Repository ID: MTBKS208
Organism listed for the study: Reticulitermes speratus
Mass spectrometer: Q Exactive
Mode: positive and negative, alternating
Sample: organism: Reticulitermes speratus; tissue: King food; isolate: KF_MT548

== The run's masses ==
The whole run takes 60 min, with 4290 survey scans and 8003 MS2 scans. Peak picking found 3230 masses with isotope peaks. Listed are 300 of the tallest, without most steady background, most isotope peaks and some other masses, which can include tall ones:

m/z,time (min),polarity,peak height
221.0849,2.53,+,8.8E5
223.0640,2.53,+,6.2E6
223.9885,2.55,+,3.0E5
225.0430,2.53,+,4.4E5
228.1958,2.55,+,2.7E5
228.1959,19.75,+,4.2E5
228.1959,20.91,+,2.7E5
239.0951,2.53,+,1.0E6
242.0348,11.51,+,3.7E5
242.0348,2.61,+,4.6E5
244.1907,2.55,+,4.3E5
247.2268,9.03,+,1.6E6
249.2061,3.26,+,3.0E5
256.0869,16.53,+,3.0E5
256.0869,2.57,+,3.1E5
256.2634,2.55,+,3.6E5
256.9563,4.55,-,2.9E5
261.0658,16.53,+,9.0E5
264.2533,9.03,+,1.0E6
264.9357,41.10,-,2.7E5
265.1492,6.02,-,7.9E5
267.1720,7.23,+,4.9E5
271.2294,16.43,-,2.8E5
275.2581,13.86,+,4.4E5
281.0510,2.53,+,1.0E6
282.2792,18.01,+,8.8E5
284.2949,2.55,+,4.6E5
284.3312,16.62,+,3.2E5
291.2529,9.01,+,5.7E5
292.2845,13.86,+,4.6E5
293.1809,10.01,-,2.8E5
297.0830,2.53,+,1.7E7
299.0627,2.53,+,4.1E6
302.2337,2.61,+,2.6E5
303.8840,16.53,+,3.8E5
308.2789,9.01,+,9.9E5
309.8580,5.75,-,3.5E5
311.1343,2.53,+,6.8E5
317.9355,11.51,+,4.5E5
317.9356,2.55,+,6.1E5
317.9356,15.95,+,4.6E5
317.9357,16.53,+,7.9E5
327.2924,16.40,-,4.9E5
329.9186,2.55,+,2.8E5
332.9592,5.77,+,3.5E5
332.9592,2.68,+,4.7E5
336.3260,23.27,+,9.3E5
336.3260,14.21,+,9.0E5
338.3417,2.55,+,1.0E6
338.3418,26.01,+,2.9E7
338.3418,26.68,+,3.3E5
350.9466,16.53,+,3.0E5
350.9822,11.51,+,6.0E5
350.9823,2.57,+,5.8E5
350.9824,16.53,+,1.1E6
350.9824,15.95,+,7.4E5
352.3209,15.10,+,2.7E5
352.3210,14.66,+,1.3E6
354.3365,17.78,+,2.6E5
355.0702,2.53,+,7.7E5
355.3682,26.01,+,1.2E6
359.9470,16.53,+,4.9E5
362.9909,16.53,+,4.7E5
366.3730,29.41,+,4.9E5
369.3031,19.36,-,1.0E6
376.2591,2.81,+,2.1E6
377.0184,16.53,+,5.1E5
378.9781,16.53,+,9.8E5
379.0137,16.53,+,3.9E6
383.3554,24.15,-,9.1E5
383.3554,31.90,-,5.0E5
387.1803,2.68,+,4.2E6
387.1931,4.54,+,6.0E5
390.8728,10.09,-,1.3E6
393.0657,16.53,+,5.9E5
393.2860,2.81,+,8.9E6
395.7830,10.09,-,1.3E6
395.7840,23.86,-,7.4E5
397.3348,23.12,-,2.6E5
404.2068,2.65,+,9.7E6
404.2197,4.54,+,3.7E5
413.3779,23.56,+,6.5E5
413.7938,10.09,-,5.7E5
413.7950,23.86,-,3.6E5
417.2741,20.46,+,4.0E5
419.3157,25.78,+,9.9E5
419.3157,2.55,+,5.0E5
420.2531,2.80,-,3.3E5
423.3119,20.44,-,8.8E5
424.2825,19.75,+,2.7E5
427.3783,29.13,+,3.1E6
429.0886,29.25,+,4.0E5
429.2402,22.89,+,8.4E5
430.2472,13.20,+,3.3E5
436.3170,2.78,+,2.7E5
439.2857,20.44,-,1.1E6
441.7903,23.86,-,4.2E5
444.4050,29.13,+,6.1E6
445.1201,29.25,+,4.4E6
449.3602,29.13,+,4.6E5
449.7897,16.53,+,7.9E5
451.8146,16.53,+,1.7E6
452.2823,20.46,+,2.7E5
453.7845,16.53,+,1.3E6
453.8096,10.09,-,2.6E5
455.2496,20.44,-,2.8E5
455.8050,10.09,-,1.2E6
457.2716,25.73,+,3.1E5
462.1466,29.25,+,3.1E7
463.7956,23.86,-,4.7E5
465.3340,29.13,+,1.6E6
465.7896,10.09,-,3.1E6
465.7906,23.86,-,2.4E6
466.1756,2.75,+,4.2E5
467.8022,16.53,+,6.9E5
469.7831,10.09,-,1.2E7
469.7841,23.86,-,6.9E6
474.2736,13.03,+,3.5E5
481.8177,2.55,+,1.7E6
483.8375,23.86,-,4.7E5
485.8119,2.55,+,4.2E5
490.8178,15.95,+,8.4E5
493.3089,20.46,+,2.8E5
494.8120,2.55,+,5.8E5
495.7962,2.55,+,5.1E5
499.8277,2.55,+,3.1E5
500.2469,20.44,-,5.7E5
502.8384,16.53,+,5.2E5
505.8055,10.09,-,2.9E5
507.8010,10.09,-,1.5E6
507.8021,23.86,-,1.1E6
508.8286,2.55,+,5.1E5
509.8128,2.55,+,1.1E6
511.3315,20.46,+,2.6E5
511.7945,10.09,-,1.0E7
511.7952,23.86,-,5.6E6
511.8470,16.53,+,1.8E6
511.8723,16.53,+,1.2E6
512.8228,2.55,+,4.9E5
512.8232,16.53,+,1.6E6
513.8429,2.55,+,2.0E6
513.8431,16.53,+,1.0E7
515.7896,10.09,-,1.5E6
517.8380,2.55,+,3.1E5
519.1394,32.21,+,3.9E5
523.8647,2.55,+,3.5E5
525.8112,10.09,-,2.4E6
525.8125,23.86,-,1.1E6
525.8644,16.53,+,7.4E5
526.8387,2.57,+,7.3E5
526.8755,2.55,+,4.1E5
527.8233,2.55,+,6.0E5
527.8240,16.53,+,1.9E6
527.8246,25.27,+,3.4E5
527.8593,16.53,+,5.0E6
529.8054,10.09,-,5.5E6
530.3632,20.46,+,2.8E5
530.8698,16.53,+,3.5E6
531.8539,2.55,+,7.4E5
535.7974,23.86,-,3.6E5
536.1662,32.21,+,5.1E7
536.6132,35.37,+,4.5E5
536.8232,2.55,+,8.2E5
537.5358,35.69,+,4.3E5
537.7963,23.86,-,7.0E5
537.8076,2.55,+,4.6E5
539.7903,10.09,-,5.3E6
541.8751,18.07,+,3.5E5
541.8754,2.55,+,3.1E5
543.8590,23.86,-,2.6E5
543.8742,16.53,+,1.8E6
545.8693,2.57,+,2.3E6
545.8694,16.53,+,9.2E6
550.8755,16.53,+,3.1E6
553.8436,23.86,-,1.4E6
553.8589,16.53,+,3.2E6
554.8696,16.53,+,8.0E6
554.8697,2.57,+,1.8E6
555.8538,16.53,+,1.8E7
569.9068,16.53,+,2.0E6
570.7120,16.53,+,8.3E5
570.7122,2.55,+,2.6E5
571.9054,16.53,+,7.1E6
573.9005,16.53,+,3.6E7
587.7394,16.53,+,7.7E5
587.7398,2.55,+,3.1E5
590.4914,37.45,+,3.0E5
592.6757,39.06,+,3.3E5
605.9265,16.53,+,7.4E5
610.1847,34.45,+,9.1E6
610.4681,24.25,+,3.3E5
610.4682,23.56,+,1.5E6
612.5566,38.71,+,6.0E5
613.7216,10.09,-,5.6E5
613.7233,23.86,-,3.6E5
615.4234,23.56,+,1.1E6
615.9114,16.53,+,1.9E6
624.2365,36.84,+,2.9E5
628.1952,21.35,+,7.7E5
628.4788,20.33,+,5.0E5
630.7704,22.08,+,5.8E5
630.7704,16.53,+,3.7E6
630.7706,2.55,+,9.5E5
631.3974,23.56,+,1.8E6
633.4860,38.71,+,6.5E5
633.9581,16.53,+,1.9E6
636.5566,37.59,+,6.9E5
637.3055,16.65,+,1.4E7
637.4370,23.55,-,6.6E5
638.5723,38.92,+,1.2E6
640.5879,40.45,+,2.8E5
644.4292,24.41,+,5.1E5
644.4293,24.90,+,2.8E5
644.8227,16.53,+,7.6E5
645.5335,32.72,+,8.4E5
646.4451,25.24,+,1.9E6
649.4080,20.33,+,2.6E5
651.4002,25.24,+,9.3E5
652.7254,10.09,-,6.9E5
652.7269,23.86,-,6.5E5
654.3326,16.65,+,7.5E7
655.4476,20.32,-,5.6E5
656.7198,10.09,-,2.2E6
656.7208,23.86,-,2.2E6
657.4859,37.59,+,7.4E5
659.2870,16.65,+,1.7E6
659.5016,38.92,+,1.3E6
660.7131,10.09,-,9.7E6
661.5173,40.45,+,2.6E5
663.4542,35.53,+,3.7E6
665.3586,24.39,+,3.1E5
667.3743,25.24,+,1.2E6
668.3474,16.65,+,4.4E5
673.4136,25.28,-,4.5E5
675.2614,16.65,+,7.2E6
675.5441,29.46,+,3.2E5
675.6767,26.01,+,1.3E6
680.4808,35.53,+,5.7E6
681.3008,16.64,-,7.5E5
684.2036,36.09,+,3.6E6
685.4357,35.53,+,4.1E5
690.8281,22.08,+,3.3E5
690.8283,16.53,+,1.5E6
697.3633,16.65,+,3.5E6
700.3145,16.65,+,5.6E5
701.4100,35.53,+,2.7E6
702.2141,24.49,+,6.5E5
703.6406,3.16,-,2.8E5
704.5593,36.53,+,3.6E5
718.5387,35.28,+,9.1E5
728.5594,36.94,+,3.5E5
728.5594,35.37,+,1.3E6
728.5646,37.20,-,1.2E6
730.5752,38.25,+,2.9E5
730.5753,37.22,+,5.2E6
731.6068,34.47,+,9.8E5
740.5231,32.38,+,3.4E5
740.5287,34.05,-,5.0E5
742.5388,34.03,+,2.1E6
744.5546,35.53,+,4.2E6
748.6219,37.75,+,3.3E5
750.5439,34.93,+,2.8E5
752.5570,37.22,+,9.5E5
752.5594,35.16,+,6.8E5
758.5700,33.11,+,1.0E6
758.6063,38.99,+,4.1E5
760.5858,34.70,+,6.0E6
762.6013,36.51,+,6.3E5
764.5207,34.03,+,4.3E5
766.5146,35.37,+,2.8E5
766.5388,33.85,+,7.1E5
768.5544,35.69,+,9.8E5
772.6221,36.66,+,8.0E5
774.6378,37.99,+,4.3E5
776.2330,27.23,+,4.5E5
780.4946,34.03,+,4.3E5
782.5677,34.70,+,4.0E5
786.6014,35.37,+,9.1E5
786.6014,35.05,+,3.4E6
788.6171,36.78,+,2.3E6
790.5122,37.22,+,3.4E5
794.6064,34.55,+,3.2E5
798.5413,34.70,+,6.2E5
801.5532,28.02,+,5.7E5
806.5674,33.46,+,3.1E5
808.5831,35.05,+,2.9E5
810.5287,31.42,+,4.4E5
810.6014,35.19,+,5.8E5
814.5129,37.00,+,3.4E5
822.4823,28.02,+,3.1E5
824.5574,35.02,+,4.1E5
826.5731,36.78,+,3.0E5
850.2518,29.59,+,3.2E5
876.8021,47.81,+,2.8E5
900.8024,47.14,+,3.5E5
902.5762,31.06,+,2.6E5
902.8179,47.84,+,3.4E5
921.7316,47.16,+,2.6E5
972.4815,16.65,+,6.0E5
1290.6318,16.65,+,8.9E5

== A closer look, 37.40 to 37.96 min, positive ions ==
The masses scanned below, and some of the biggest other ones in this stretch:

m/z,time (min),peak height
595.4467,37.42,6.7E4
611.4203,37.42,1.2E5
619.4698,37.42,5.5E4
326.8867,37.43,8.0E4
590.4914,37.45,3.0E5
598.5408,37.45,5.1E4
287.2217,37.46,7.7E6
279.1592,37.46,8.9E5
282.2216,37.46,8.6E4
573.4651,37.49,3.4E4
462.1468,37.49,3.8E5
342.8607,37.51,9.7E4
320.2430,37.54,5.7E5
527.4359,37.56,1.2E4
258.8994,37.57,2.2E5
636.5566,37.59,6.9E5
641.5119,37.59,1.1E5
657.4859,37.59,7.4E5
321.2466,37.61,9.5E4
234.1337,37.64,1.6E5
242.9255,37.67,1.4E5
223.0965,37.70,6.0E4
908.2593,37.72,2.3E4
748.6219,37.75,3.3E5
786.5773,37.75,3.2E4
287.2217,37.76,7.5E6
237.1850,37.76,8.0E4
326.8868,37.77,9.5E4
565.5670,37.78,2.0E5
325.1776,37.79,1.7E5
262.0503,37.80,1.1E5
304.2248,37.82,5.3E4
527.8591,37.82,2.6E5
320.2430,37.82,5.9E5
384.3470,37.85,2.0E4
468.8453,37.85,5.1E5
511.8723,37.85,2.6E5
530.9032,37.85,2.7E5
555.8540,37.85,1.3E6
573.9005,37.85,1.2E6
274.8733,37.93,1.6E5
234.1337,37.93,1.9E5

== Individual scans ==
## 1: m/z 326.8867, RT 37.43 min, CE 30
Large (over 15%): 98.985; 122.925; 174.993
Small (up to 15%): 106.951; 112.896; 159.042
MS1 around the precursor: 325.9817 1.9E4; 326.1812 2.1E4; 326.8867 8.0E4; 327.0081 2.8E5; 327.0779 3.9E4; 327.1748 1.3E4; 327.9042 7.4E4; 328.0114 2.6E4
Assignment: Likely inorganic or metal-containing ion. The spectrum may be mixed.

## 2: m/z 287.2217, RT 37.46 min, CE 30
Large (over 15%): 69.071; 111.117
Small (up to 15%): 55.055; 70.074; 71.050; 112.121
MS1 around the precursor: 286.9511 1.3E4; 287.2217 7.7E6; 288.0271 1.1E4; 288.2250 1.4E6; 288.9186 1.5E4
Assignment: 2,2,4-Trimethyl-1,3-pentadienol diisobutyrate, C16H30O4, [M+H]+, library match (level 2). SMILES O(C(=O)C(C)C)C(C(C)C)C(C)(C)COC(=O)C(C)C. (Organic acids and derivatives / Carboxylic acids and derivatives).
Peak formulas, by exact mass: 55.055 C4H7+ | 69.071 C5H9+ | 71.050 C4H7O+ (*C(=O)C(C)C) | 111.117 C8H15+ (loss of C8H16O4)

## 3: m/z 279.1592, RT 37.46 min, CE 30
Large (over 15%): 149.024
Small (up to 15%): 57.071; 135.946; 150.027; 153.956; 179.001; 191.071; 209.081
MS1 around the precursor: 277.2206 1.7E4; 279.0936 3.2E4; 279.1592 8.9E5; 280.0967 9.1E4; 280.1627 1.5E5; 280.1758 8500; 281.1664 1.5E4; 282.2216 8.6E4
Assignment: Tentatively Dibutyl phthalate, CCCCOC(=O)c1ccccc1C(=O)OCCCC or a related isomer (C16H22O4, [M+H]+).
Peak formulas, by exact mass: 57.071 C4H9+ | 149.024 C8H5O3+ (loss of C8H18O) | 209.081 C11H13O4+ (loss of C5H10)

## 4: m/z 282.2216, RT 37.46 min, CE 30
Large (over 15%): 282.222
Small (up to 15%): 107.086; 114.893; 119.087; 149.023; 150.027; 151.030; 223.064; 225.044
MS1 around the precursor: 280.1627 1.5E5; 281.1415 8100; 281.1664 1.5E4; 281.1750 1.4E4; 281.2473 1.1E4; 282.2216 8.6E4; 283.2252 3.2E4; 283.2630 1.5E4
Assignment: Likely siloxane background ion.

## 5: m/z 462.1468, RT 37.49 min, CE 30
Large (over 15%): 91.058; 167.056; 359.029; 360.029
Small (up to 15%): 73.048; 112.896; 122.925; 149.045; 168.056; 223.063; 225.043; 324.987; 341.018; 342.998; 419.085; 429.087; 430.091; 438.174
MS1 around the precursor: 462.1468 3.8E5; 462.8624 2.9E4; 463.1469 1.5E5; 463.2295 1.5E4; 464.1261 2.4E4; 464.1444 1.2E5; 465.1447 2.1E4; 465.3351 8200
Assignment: Likely siloxane background ion.

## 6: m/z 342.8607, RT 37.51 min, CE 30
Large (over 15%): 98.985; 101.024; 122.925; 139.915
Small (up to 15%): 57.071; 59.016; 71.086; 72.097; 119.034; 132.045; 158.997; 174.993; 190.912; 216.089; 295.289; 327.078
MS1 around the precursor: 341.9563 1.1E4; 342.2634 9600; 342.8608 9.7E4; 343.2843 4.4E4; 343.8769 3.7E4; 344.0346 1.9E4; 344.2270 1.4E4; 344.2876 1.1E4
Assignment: Unassigned.

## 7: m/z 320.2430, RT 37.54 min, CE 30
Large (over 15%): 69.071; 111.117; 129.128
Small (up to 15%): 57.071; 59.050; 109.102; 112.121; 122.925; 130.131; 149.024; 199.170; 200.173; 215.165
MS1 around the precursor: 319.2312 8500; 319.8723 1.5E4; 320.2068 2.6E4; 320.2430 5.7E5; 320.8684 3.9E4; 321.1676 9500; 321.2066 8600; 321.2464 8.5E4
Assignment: Ion C16H34NO5+, likely [M+NH4]+ of C16H30O5; structure open.
Peak formulas, by exact mass: 69.071 C5H9+ | 109.102 C8H13+ | 111.117 C8H15+ | 129.128 C8H17O+ (loss of C8H17NO4) | 199.170 C12H23O2+ (loss of C4H11NO3)

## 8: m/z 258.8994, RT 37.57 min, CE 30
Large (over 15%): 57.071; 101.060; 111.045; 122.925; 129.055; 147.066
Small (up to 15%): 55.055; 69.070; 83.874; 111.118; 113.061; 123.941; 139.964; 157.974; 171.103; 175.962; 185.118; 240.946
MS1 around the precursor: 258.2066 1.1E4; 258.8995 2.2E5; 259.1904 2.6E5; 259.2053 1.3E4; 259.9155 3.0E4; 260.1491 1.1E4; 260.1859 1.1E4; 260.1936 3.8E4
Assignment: No confident match or formula. The spectrum may be mixed.

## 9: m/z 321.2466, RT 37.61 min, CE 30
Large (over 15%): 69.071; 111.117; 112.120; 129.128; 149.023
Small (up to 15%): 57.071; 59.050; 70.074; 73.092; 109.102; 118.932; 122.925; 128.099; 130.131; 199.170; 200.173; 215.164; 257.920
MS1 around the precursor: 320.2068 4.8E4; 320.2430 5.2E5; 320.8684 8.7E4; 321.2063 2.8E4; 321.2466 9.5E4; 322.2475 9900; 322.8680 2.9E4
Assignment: Ion C16H34NO5+, likely [M+NH4]+ of C16H30O5; structure open. The selected precursor is its M+1 isotope peak. The spectrum may be mixed.

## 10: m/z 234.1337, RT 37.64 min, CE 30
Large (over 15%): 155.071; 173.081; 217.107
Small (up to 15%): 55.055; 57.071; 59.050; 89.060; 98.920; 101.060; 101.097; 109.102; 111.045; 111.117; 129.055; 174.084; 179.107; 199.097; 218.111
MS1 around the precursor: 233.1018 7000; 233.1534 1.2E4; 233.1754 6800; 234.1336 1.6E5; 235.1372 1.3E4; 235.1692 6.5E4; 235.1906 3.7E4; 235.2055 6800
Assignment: The ion is C10H20NO5+.
Peak formulas, by exact mass: 89.060 C4H9O2+ (loss of C6H11NO3) | 101.060 C5H9O2+ (loss of C5H11NO3) | 111.045 C6H7O2+ | 111.117 C8H15+ (loss of C2H5NO5) | 129.055 C6H9O3+ (loss of C4H11NO2) | 155.071 C8H11O3+ | 173.081 C8H13O4+ (loss of C2H7NO) | 199.097 C10H15O4+ (loss of H2O + NH3) | 217.107 C10H17O5+ (loss of NH3)

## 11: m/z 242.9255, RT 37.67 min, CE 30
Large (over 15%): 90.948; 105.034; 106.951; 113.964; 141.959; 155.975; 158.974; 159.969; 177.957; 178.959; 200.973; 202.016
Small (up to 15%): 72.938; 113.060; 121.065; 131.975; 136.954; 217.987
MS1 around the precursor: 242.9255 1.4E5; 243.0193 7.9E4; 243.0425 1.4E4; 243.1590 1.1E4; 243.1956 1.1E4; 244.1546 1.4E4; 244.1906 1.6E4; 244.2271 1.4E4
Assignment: Likely inorganic or metal-containing ion.

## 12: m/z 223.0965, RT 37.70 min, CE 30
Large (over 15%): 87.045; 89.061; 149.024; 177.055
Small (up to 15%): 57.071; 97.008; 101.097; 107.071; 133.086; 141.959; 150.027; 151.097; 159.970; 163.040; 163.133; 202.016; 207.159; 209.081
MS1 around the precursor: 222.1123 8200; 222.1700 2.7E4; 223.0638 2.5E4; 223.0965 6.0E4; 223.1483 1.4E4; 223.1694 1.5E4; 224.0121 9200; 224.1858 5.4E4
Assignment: [M+H]+ of C12H14O4, probably Diethyl phthalate, CCOC(=O)c1ccccc1C(=O)OCC. Class: Benzene and substituted derivatives. The spectrum may be mixed.
Peak formulas, by exact mass: 57.071 C4H9+ (loss of C8H6O4) | 87.045 C4H7O2+ (loss of C8H8O2) | 89.061 C4H9O2+ (loss of C8H6O2) | 107.071 C4H11O3+ (loss of C8H4O) | 149.024 C8H5O3+ (loss of C4H10O) | 163.040 C9H7O3+ (loss of C3H8O) | 177.055 C10H9O3+ (loss of C2H6O) | 209.081 C11H13O4+ (loss of CH2)
Ranked candidates for C12H14O4 [M+H]+: Diethyl phthalate, CCOC(=O)c1ccccc1C(=O)OCC: 0.85 | not listed: 0.15

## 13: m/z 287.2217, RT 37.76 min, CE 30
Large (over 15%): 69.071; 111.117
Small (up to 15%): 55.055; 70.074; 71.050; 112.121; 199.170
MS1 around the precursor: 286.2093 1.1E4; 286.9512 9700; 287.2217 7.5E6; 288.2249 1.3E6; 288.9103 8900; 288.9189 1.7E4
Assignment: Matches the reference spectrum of 2,2,4-Trimethyl-1,3-pentadienol diisobutyrate. Formula C16H30O4, ion [M+H]+, structure CC(C)C(=O)OCC(C)(C)C(OC(=O)C(C)C)C(C)C. (Carboxylic acids and derivatives).
Peak formulas, by exact mass: 55.055 C4H7+ | 69.071 C5H9+ | 71.050 C4H7O+ (*C(=O)C(C)C) | 111.117 C8H15+ (loss of C8H16O4)

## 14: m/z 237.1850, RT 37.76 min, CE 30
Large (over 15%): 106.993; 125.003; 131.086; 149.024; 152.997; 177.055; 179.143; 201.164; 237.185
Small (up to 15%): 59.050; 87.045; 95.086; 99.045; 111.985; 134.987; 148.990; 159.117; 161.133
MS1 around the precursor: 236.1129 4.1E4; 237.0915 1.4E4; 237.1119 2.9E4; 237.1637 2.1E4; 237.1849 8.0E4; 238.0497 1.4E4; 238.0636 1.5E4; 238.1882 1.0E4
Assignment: Ion C15H25O2+, likely [M+H]+ of C15H24O2; structure open. Some main peaks are unassigned, so the spectrum may be mixed. The spectrum may be mixed.

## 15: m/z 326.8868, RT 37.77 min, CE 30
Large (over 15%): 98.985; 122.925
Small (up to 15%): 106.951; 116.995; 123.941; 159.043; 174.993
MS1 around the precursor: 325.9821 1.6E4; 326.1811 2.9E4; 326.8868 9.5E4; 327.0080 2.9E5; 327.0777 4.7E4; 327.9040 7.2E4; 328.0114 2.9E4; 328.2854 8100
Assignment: Likely inorganic or metal-containing ion. The spectrum may be mixed.

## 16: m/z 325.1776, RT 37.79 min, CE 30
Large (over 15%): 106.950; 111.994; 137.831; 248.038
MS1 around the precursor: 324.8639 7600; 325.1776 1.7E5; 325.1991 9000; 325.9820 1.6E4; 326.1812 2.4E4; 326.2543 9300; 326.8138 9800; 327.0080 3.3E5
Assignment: The ion is C16H30KO4+. This ion alone may not settle the call. Some main peaks are unassigned, so the spectrum may be mixed.

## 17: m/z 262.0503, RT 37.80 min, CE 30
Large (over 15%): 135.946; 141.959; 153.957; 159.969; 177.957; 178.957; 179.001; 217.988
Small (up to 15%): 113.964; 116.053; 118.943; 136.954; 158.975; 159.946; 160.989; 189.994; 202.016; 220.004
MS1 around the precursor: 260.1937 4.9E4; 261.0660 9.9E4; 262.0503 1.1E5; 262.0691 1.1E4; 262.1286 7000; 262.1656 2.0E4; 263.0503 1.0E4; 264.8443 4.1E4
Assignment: Likely inorganic or metal-containing ion.

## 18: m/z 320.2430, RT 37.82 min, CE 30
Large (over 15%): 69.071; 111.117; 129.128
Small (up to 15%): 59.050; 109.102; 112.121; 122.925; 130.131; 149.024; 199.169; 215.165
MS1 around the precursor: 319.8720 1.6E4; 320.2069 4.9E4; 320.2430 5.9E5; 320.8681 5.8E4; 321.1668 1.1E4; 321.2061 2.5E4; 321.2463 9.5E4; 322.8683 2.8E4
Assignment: Ion C16H34NO5+, likely [M+NH4]+ of C16H30O5; structure open.
Peak formulas, by exact mass: 69.071 C5H9+ | 111.117 C8H15+ | 129.128 C8H17O+ (loss of C8H17NO4) | 199.169 C12H23O2+ (loss of C4H11NO3)

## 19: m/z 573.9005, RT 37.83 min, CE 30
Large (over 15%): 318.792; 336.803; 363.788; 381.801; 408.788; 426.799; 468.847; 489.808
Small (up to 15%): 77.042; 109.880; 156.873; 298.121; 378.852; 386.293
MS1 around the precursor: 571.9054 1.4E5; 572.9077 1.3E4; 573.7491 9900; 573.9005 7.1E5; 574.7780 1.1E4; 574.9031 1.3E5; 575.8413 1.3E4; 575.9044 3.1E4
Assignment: Likely inorganic or metal-containing ion.

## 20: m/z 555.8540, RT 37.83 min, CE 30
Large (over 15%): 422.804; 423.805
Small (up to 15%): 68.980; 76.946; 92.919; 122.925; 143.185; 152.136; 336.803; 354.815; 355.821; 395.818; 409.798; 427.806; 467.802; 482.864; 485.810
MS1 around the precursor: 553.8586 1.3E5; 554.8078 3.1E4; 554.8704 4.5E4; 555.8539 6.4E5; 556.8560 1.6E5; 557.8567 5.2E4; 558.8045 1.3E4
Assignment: Likely inorganic or metal-containing ion.

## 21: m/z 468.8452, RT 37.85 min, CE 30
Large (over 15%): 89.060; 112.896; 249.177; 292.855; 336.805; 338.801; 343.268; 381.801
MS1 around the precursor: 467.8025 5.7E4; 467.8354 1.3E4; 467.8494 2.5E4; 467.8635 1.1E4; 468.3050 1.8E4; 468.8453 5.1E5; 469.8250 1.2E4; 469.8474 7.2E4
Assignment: Likely inorganic or metal-containing ion.

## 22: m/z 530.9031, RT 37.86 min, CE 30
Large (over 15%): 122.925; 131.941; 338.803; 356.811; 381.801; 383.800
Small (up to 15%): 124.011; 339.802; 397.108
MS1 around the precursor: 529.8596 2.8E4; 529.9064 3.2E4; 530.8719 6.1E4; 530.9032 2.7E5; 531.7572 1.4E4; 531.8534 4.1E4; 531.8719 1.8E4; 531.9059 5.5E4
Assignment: Likely inorganic or metal-containing ion.

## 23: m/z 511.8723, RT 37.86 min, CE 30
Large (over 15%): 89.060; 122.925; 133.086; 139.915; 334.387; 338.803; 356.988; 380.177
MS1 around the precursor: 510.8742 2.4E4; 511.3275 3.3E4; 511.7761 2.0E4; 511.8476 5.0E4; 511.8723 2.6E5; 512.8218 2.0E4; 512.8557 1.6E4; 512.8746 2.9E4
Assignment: Likely inorganic or metal-containing ion. This scan alone may not settle the call.

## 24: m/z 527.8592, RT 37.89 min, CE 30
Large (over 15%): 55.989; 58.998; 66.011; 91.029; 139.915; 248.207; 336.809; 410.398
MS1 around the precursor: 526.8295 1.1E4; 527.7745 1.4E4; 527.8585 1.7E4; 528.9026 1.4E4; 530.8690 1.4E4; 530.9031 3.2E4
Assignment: Likely inorganic or metal-containing ion. This scan alone may not settle the call.

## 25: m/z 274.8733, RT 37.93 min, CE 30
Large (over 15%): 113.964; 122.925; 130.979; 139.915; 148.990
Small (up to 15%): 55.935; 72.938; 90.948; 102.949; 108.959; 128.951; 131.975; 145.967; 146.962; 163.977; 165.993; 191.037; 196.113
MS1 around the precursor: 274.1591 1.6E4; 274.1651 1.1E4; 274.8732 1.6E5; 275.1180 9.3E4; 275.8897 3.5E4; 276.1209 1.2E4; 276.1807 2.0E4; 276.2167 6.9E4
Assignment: Likely inorganic or metal-containing ion.

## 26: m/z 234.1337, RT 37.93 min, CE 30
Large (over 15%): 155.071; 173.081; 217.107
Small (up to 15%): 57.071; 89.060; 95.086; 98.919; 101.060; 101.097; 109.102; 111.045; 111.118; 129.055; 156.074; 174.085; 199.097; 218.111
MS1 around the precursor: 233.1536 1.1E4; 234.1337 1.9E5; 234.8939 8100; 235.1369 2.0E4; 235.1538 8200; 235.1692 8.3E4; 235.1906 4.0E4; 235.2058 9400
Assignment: The ion is C10H20NO5+.
Peak formulas, by exact mass: 89.060 C4H9O2+ (loss of C6H11NO3) | 101.060 C5H9O2+ (loss of C5H11NO3) | 111.045 C6H7O2+ | 129.055 C6H9O3+ (loss of C4H11NO2) | 155.071 C8H11O3+ | 173.081 C8H13O4+ (loss of C2H7NO) | 199.097 C10H15O4+ (loss of H2O + NH3) | 217.107 C10H17O5+ (loss of NH3)

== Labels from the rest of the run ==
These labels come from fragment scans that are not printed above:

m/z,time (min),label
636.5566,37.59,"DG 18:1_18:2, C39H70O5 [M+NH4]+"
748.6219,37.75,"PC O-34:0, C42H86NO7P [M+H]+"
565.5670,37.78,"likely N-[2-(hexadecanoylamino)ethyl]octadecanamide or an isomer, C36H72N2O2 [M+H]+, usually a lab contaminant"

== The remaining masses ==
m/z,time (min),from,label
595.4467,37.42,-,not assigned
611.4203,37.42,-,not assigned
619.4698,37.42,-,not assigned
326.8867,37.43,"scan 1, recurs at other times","probably an inorganic or metal-containing ion (perhaps background, or a peak's tail)"
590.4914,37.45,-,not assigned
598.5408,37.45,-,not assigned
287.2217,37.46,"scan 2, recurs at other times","putatively 2,2,4-Trimethyl-1,3-pentadienol diisobutyrate, C16H30O4 [M+H]+, usually a lab contaminant (perhaps background, or a peak's tail)"
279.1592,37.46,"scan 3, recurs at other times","tentatively Dibutyl phthalate or an isomer, C16H22O4 [M+H]+, usually a lab contaminant (perhaps background, or a peak's tail)"
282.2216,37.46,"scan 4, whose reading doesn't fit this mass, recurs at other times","not assigned (perhaps background, or a peak's tail)"
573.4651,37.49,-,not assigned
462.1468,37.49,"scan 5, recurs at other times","probably a siloxane background ion (perhaps background, or a peak's tail)"
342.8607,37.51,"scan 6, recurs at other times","not assigned (perhaps background, or a peak's tail)"
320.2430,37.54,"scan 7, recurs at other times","probably C16H30O5 [M+NH4]+ (perhaps background, or a peak's tail)"
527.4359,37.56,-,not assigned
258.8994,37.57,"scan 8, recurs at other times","not assigned (perhaps background, or a peak's tail)"
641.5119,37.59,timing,probably [M+Na]+ of the molecule that gives 636.5566 (DG 18:1_18:2)
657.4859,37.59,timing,probably [M+K]+ of the molecule that gives 636.5566 (DG 18:1_18:2)
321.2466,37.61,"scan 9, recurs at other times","perhaps an isotope peak of C16H34NO5+ (perhaps background, or a peak's tail)"
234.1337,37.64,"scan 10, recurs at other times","C10H20NO5+ (perhaps background, or a peak's tail)"
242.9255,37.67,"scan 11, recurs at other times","probably an inorganic or metal-containing ion (perhaps background, or a peak's tail)"
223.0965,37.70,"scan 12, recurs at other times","likely Diethyl phthalate, C12H14O4 [M+H]+ (the spectrum may be mixed), usually a lab contaminant (perhaps background, or a peak's tail)"
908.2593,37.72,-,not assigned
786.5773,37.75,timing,probably [M+K]+ of the molecule that gives 748.6219 (PC O-34:0)
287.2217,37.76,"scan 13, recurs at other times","putatively 2,2,4-Trimethyl-1,3-pentadienol diisobutyrate, C16H30O4 [M+H]+, usually a lab contaminant (perhaps background, or a peak's tail)"
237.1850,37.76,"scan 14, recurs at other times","probably C15H24O2 [M+H]+ (the spectrum may be mixed) (perhaps background, or a peak's tail)"
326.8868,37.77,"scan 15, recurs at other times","probably an inorganic or metal-containing ion (perhaps background, or a peak's tail)"
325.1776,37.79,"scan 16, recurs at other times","probably C16H30KO4+ (the spectrum may be mixed) (perhaps background, or a peak's tail)"
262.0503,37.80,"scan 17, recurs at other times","probably an inorganic or metal-containing ion (perhaps background, or a peak's tail)"
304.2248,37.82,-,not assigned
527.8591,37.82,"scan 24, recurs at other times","probably an inorganic or metal-containing ion (perhaps background, or a peak's tail)"
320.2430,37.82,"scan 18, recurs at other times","probably C16H30O5 [M+NH4]+ (perhaps background, or a peak's tail)"
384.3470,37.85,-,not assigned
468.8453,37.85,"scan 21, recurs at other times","probably an inorganic or metal-containing ion (perhaps background, or a peak's tail)"
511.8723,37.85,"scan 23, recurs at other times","probably an inorganic or metal-containing ion (perhaps background, or a peak's tail)"
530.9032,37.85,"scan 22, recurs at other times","probably an inorganic or metal-containing ion (perhaps background, or a peak's tail)"
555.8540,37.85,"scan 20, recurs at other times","probably an inorganic or metal-containing ion (perhaps background, or a peak's tail)"
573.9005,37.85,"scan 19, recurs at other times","probably an inorganic or metal-containing ion (perhaps background, or a peak's tail)"
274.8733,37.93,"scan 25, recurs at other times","probably an inorganic or metal-containing ion (perhaps background, or a peak's tail)"
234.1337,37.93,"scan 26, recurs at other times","C10H20NO5+ (perhaps background, or a peak's tail)"

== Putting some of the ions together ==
- At 37.59 min, 3 masses probably come from one molecule, DG 18:1_18:2 (C39H70O5): 636.5566 [M+NH4]+, 641.5119 [M+Na]+ and 657.4859 [M+K]+.
- At 37.75 min, 2 masses probably come from one molecule, PC O-34:0 (C42H86NO7P): 748.6219 [M+H]+ and 786.5773 [M+K]+.